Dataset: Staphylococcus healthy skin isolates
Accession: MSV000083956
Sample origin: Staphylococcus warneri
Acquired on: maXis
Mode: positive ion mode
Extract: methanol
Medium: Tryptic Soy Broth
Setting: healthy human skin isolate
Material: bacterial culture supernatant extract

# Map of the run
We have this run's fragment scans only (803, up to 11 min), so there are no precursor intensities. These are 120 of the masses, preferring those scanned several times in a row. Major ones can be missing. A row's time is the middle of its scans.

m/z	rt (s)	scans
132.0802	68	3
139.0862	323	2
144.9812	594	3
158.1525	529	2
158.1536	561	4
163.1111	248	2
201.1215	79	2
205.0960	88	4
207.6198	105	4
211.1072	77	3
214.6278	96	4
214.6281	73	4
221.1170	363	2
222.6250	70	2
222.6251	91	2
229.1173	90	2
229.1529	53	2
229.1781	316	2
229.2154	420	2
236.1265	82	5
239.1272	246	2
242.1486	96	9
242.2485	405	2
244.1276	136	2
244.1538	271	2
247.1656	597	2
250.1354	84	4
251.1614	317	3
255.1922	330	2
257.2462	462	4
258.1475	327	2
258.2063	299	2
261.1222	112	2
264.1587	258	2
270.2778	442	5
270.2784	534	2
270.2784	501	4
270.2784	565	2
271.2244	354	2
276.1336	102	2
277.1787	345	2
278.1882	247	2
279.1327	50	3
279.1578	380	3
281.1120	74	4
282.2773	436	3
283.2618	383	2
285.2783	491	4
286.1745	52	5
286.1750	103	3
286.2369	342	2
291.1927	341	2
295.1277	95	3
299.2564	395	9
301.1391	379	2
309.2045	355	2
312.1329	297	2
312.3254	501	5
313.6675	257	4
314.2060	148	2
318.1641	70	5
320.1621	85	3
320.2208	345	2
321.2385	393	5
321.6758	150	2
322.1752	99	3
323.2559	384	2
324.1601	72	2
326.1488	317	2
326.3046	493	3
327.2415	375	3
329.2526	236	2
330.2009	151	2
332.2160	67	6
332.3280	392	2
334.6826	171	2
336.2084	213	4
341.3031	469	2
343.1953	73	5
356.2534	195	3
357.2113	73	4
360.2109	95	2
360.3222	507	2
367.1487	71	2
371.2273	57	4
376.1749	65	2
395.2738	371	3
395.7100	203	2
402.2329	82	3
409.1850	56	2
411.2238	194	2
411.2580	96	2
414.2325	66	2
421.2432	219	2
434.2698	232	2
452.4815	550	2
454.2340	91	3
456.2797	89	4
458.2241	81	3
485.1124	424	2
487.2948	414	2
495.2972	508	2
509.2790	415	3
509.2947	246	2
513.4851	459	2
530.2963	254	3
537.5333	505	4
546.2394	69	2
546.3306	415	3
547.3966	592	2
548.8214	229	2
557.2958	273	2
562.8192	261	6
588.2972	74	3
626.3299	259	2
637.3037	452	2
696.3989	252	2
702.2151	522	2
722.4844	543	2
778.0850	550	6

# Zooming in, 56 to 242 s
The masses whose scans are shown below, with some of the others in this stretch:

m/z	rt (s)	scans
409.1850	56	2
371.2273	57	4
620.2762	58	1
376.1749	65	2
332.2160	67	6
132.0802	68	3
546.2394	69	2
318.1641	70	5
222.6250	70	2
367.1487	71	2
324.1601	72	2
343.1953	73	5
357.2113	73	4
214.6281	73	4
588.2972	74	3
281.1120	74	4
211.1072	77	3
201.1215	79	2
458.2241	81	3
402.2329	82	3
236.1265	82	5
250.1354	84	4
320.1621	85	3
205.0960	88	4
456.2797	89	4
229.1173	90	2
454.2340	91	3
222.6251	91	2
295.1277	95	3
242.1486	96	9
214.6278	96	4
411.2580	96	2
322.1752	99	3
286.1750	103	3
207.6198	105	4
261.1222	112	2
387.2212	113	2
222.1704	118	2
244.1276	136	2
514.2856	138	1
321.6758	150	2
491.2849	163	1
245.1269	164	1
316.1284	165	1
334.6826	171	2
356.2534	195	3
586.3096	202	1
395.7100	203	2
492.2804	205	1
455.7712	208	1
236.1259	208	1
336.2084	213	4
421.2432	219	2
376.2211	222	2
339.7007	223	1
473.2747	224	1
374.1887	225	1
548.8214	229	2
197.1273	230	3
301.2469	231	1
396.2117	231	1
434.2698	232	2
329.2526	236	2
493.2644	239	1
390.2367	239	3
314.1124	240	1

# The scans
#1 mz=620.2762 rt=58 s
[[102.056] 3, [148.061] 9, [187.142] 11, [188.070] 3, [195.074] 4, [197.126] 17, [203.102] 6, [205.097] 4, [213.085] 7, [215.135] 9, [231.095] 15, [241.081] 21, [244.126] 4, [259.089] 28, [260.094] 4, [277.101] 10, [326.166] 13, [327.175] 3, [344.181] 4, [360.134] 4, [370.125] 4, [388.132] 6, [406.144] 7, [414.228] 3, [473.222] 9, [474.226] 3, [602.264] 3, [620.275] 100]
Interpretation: Likely formula C25H41N5O13 ([M+H]+, ion C25H42N5O13+). Likely class: Polypeptides.
Fragment ions:
  620.275: precursor
  602.264: C25H40N5O12+
  370.125: C15H20N3O8+
  360.134: C9H22N5O10+
  241.081: C10H13N2O5+
  205.097: C11H13N2O2+
  203.102: C8H15N2O4+
  188.070: C11H10NO2+
  102.056: C4H8NO2+

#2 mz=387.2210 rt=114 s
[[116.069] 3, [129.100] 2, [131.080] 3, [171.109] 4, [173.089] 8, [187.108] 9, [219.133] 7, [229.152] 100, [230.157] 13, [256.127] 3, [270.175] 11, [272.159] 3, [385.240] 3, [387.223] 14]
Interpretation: Likely formula C17H30N4O6 ([M+H]+, ion C17H31N4O6+). Likely class: Polypeptides.
Fragment ions:
  387.223: precursor
  229.152: C11H21N2O3+
  219.133: C9H19N2O4+
  187.108: C8H15N2O3+

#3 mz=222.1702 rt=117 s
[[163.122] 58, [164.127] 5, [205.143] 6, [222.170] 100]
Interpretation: Likely formula C11H19N5 ([M+H]+, ion C11H20N5+). Likely class: Diazines.
Fragment ions:
  222.170: precursor
  205.143: C11H17N4+
  163.122: C10H15N2+

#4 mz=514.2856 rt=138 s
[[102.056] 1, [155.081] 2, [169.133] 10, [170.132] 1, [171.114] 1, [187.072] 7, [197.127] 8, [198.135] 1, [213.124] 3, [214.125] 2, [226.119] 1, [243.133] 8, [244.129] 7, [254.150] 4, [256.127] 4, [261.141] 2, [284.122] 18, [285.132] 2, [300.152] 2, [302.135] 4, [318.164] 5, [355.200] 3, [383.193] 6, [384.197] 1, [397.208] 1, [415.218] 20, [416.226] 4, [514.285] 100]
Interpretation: Likely formula C23H39N5O8 ([M+H]+, ion C23H40N5O8+).
Fragment ions:
  514.285: precursor
  415.218: C18H31N4O7+
  397.208: C18H29N4O6+
  302.135: C12H20N3O6+
  254.150: C12H20N3O3+
  244.129: C10H18N3O4+
  243.133: C11H19N2O4+
  226.119: C10H16N3O3+
  213.124: C10H17N2O3+
  198.135: C8H16N5O+
  197.127: C10H17N2O2+
  187.072: C7H11N2O4+
  171.114: C8H15N2O2+
  169.133: C9H17N2O+
  155.081: C7H11N2O2+
  102.056: C4H8NO2+

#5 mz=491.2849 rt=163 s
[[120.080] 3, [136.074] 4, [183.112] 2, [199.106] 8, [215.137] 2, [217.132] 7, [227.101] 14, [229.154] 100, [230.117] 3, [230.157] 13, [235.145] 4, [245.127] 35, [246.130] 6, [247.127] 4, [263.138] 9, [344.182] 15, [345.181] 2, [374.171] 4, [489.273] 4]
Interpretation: Likely formula C25H38N4O6 ([M+H]+, ion C25H39N4O6+). Likely class: Carboxylic acids and derivatives.
Fragment ions:
  263.138: C14H19N2O3+
  229.154: C11H21N2O3+
  227.101: C10H15N2O4+
  199.106: C9H15N2O3+
Candidates for C25H38N4O6 [M+H]+, with the chance of each:
  tyrosyl-l-valyl-l-prolyl-l-leucine, CC(C)CC(NC(=O)C1CCCN1C(=O)C(NC(=O)C(N)Cc1ccc(O)cc1)C(C)C)C(=O)O: 0.36
  CCC(C)C(NC(=O)C1CCCN1C(=O)C(NC(=O)C(N)Cc1ccc(O)cc1)C(C)C)C(=O)O (in silico): 0.10
  something else: 0.54

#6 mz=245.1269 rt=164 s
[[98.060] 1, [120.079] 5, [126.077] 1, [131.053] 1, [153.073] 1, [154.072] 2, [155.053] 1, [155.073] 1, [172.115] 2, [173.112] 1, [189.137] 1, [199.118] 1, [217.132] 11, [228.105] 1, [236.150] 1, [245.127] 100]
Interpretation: Likely formula C14H16N2O2 ([M+H]+, ion C14H17N2O2+). Likely class: Carboxylic acids and derivatives.
Fragment ions:
  245.127: precursor
  217.132: C13H17N2O+
  189.137: C12H17N2+
  120.079: C8H10N+
  98.060: C5H8NO+
Candidates for C14H16N2O2 [M+H]+, with the chance of each:
  cyclo(L-Phe-D-Pro), O=C1NC(Cc2ccccc2)C(=O)N2CCCC12: 0.46
  something else: 0.54

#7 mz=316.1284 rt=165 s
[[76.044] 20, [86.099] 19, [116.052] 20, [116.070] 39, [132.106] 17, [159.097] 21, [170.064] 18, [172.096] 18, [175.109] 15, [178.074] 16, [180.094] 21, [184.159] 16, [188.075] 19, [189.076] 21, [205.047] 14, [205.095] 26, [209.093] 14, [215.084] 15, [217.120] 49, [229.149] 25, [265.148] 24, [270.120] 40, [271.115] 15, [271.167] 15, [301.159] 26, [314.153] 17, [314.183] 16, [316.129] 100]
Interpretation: Best ion formula, uncertain: C16H18N3O4+.

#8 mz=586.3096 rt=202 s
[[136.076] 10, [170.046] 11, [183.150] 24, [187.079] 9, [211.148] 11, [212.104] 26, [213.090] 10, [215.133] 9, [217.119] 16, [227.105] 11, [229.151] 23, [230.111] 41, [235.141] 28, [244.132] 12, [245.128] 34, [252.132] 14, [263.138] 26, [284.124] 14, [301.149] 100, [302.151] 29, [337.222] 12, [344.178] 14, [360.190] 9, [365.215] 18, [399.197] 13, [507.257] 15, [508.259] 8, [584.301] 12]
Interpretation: Best ion formula, uncertain: C26H44N5O10+. The call may need more than this one scan.
Fragment ions:
  508.259: C20H38N5O10+
  284.124: C12H18N3O5+
  245.128: C14H17N2O2+
  244.132: C15H18NO2+
  235.141: C8H19N4O4+
  217.119: C9H17N2O4+
  213.090: C14H13O2+
  211.148: C16H19+
  183.150: C10H19N2O+
  136.076: C8H10NO+

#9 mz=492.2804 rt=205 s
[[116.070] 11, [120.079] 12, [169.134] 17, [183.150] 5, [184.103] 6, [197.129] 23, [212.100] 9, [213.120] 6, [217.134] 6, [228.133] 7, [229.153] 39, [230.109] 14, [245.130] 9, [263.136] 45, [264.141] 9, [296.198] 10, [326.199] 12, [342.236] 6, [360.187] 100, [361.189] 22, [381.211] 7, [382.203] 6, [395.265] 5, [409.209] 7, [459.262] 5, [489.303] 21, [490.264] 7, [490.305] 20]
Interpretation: Best ion formula, uncertain: C24H38N5O6+.
Fragment ions:
  395.265: C20H35N4O4+
  381.211: C18H29N4O5+
  360.187: C14H26N5O6+
  229.153: C11H21N2O3+
  228.133: C10H18N3O3+
  217.134: C13H17N2O+
  213.120: C5H17N4O5+
  197.129: C10H17N2O2+
  183.150: C10H19N2O+
  169.134: C9H17N2O+
  120.079: C8H10N+
  116.070: C5H10NO2+

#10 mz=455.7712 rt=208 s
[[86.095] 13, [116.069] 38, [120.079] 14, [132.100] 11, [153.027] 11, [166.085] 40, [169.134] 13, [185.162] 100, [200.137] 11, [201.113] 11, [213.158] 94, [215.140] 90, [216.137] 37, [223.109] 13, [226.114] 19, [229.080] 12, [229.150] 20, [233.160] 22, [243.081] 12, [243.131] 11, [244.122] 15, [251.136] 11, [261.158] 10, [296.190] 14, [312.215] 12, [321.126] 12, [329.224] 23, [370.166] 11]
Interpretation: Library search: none. No confident formula. Small ions: 116.069 C5H10NO2+, 86.095 C5H12N+.

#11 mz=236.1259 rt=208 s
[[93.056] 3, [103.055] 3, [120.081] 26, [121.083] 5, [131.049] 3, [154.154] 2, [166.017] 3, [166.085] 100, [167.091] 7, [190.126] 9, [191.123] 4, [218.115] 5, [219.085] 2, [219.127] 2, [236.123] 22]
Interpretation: Tentative: Phe-C4:0 (C13H17NO3, [M+H]+), C(=O)(O)C(Cc1ccccc1)NC(=O)CCC, or a close isomer.
Fragment ions:
  166.085: C9H12NO2+
  131.049: C9H7O+
  120.081: C8H10N+
  103.055: C8H7+

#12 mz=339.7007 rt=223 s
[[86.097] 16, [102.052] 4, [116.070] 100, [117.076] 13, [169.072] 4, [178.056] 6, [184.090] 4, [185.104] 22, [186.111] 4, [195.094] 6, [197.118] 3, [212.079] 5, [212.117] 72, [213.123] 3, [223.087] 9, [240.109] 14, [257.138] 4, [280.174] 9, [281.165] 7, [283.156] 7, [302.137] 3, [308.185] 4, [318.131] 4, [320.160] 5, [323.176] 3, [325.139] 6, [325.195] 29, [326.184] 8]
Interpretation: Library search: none. No confident formula. Small ions: 116.070 C5H10NO2+, 86.097 C5H12N+. Commonly read as 86.097 (leucine or isoleucine immonium), though other structures fit.

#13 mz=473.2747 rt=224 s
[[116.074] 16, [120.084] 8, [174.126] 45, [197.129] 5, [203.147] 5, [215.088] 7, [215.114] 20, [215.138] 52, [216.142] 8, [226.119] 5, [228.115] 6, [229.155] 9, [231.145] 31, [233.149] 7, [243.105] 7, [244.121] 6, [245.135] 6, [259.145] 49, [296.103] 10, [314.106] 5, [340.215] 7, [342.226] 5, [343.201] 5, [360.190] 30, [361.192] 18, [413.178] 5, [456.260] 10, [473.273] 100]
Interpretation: Best ion formula, uncertain: C25H37N4O5+. A better scan would help confirm this.
Fragment ions:
  473.273: precursor
  361.192: C23H25N2O2+
  360.190: C19H26N3O4+
  342.226: C18H32NO5+
  245.135: C12H21O5+
  231.145: C9H19N4O3+
  229.155: C11H21N2O3+
  228.115: C13H14N3O+
  226.119: C10H16N3O3+
  215.138: C10H19N2O3+
  215.114: C8H15N4O3+
  197.129: C10H17N2O2+
  174.126: C12H16N+

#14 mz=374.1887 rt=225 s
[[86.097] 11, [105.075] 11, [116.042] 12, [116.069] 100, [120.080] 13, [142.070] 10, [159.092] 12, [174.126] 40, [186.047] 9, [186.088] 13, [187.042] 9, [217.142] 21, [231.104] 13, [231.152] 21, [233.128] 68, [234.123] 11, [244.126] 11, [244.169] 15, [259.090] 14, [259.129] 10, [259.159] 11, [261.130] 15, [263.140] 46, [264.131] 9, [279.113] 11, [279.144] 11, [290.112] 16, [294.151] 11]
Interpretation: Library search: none. No confident formula. Small ions: 116.069 C5H10NO2+, 86.097 C5H12N+.

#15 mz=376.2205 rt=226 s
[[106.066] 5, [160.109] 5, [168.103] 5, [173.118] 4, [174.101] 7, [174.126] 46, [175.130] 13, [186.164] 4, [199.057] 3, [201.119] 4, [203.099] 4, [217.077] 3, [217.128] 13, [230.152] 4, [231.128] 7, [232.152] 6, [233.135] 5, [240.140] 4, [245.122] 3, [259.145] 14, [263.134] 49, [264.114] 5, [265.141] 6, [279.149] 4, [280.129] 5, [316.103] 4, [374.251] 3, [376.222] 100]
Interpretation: Best ion formula, uncertain: C20H30N3O4+. Likely class: Carboxylic acids and derivatives. A better scan would help confirm this.
Fragment ions:
  376.222: precursor
  280.129: C13H18N3O4+
  279.149: C18H19N2O+
  259.145: C15H19N2O2+
  240.140: C16H18NO+
  232.152: C11H22NO4+
  174.126: C12H16N+
  174.101: C10H12N3+
  173.118: C9H17O3+
  168.103: C9H14NO2+
  106.066: C7H8N+

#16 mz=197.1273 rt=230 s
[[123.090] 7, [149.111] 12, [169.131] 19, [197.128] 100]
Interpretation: Likely formula C10H16N2O2 ([M+H]+, ion C10H17N2O2+). A better scan would help confirm this.
Fragment ions:
  197.128: precursor
  169.131: C9H17N2O+
  123.090: C7H11N2+

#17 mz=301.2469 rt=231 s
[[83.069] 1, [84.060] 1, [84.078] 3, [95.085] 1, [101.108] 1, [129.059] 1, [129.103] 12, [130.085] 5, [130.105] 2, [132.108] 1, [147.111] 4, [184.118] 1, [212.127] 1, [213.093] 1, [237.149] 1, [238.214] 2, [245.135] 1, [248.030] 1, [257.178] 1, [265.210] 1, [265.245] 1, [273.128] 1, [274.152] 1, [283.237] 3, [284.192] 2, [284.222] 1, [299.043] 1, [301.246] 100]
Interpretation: Likely formula C16H32N2O3 ([M+H]+, ion C16H33N2O3+). Likely class: Carboxylic acids and derivatives.
Fragment ions:
  301.246: precursor
  284.222: C16H30NO3+
  283.237: C16H31N2O2+
  238.214: C15H28NO+
  147.111: C6H15N2O2+
  130.085: C6H12NO2+
  129.103: C6H13N2O+
  101.108: C5H13N2+
  95.085: C7H11+

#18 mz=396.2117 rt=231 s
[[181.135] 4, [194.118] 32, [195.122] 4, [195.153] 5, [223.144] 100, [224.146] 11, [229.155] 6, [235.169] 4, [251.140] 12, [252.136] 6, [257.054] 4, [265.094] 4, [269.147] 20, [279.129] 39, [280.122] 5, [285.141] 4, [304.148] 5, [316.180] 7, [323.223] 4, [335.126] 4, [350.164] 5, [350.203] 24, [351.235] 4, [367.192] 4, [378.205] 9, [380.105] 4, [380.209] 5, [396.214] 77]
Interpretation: Composition C19H30N3O6+; not identified further.
Fragment ions:
  396.214: precursor
  378.205: C19H28N3O5+
  350.203: C18H28N3O4+
  304.148: C12H22N3O6+
  285.141: C13H21N2O5+
  269.147: C13H21N2O4+
  229.155: C11H21N2O3+
  223.144: C12H19N2O2+
  194.118: C11H16NO2+

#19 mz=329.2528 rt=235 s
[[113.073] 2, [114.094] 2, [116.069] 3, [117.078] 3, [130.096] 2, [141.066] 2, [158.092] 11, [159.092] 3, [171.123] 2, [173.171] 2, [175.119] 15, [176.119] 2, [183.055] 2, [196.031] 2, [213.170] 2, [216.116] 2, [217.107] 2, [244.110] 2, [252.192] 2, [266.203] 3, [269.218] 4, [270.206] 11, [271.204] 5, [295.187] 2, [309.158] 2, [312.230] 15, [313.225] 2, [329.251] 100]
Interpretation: Likely formula C16H32N4O3 ([M+H]+, ion C16H33N4O3+). Likely class: Carboxylic acids and derivatives.
Fragment ions:
  329.251: precursor
  313.225: C15H29N4O3+
  312.230: C16H30N3O3+
  271.204: C14H27N2O3+
  270.206: C15H28NO3+
  213.170: C10H21N4O+
  176.119: C10H14N3+
  175.119: C6H15N4O2+
  171.123: C7H15N4O+
  159.092: C10H11N2+
  158.092: C6H12N3O2+
  141.066: C6H9N2O2+
  130.096: C5H12N3O+
Candidates for C16H32N4O3 [M+H]+, with the chance of each:
  C10:0 N-Acyl Arginine, CCCCCCCCCC(=O)NC(CCCNC(=N)N)C(=O)O (in silico): 0.13
  something else: 0.87

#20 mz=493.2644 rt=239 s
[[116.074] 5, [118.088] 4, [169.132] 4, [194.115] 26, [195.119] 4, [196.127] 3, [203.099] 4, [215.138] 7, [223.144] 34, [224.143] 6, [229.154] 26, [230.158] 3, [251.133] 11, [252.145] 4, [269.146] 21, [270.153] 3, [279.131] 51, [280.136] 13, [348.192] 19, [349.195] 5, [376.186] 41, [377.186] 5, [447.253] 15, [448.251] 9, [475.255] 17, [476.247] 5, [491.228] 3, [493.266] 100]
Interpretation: Likely formula C24H36N4O7 ([M+H]+, ion C24H37N4O7+). A better scan would help confirm this.
Fragment ions:
  493.266: precursor
  475.255: C24H35N4O6+
  376.186: C19H26N3O5+
  270.153: C10H24NO7+
  269.146: C8H21N4O6+
  252.145: C10H22NO6+
  251.133: C8H19N4O5+
  229.154: C11H21N2O3+
  224.143: C16H18N+
  223.144: C12H19N2O2+
  215.138: C10H19N2O3+
  196.127: C6H18N3O4+
  169.132: C9H17N2O+
  118.088: C5H12NO2+

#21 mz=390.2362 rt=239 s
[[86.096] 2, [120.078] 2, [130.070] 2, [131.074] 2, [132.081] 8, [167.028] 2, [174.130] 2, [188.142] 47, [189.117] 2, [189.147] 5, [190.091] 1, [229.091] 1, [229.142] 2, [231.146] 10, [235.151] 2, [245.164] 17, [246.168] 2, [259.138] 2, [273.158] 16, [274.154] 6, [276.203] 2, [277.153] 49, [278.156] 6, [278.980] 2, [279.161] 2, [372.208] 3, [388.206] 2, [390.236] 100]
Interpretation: Best ion formula, uncertain: C21H32N3O4+.
Fragment ions:
  390.236: precursor
  277.153: C15H21N2O3+
  274.154: C15H20N3O2+
  273.158: C16H21N2O2+
  245.164: C15H21N2O+
  188.142: C13H18N+
  132.081: C9H10N+
  86.096: C5H12N+

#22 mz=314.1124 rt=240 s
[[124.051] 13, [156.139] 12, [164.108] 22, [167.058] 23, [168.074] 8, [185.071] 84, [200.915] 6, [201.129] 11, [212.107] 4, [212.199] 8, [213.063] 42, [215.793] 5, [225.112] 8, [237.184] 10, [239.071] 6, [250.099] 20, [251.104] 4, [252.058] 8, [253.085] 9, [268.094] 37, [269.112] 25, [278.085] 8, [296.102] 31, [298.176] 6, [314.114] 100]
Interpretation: Likely formula C16H15N3O4 ([M+H]+, ion C16H16N3O4+). A better scan would help confirm this.
Fragment ions:
  314.114: precursor
  296.102: C16H14N3O3+
  250.099: C15H12N3O+
  239.071: C15H11O3+
  212.107: C14H14NO+
  185.071: C11H9N2O+
  124.051: C5H6N3O+

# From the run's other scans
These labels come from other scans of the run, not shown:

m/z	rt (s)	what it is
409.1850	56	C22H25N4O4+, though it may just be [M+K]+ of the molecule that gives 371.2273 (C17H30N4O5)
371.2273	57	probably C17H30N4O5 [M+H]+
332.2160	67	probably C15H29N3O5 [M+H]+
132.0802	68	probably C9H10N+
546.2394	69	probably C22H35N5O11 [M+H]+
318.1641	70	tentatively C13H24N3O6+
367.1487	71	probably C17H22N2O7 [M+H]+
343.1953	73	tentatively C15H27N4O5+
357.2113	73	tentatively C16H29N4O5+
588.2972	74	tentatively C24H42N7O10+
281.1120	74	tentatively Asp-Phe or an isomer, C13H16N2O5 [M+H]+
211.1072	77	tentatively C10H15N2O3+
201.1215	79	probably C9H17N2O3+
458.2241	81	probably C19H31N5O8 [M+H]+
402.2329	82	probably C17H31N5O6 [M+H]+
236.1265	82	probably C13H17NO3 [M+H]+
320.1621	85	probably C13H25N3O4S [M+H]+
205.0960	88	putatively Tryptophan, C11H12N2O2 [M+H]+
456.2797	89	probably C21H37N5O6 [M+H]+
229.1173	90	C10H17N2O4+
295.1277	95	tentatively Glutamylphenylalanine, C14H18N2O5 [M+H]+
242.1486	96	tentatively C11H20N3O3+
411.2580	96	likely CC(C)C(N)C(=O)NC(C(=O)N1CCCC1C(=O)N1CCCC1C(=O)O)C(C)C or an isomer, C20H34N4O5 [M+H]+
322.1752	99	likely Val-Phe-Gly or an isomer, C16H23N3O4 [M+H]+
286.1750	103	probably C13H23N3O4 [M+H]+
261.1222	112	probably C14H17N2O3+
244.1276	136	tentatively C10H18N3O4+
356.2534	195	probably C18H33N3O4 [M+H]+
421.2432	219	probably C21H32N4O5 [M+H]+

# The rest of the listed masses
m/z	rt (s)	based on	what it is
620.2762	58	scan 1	probably C25H41N5O13 [M+H]+
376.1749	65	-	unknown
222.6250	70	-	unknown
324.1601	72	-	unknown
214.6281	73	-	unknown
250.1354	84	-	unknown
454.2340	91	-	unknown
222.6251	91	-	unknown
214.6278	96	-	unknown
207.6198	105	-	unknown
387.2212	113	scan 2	probably C17H30N4O6 [M+H]+
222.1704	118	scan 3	probably C11H19N5 [M+H]+
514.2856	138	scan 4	probably C23H39N5O8 [M+H]+
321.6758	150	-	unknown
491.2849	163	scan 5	probably C25H38N4O6 [M+H]+
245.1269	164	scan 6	probably C14H16N2O2 [M+H]+
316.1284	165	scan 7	tentatively C16H18N3O4+
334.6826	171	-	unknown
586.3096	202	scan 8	tentatively C26H44N5O10+
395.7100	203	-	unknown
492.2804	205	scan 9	tentatively C24H38N5O6+
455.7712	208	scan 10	unknown
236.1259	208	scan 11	tentatively Phe-C4:0 or an isomer, C13H17NO3 [M+H]+
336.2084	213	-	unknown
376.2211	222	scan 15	tentatively C20H30N3O4+
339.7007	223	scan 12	unknown
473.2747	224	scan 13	tentatively C25H37N4O5+
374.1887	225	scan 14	unknown
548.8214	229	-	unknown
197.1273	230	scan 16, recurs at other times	probably C10H16N2O2 [M+H]+ (perhaps background, or a peak's tail)
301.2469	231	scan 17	probably C16H32N2O3 [M+H]+
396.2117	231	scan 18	C19H30N3O6+
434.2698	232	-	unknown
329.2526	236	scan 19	probably C16H32N4O3 [M+H]+
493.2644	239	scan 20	probably C24H36N4O7 [M+H]+
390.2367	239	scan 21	tentatively C21H32N3O4+
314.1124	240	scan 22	probably C16H15N3O4 [M+H]+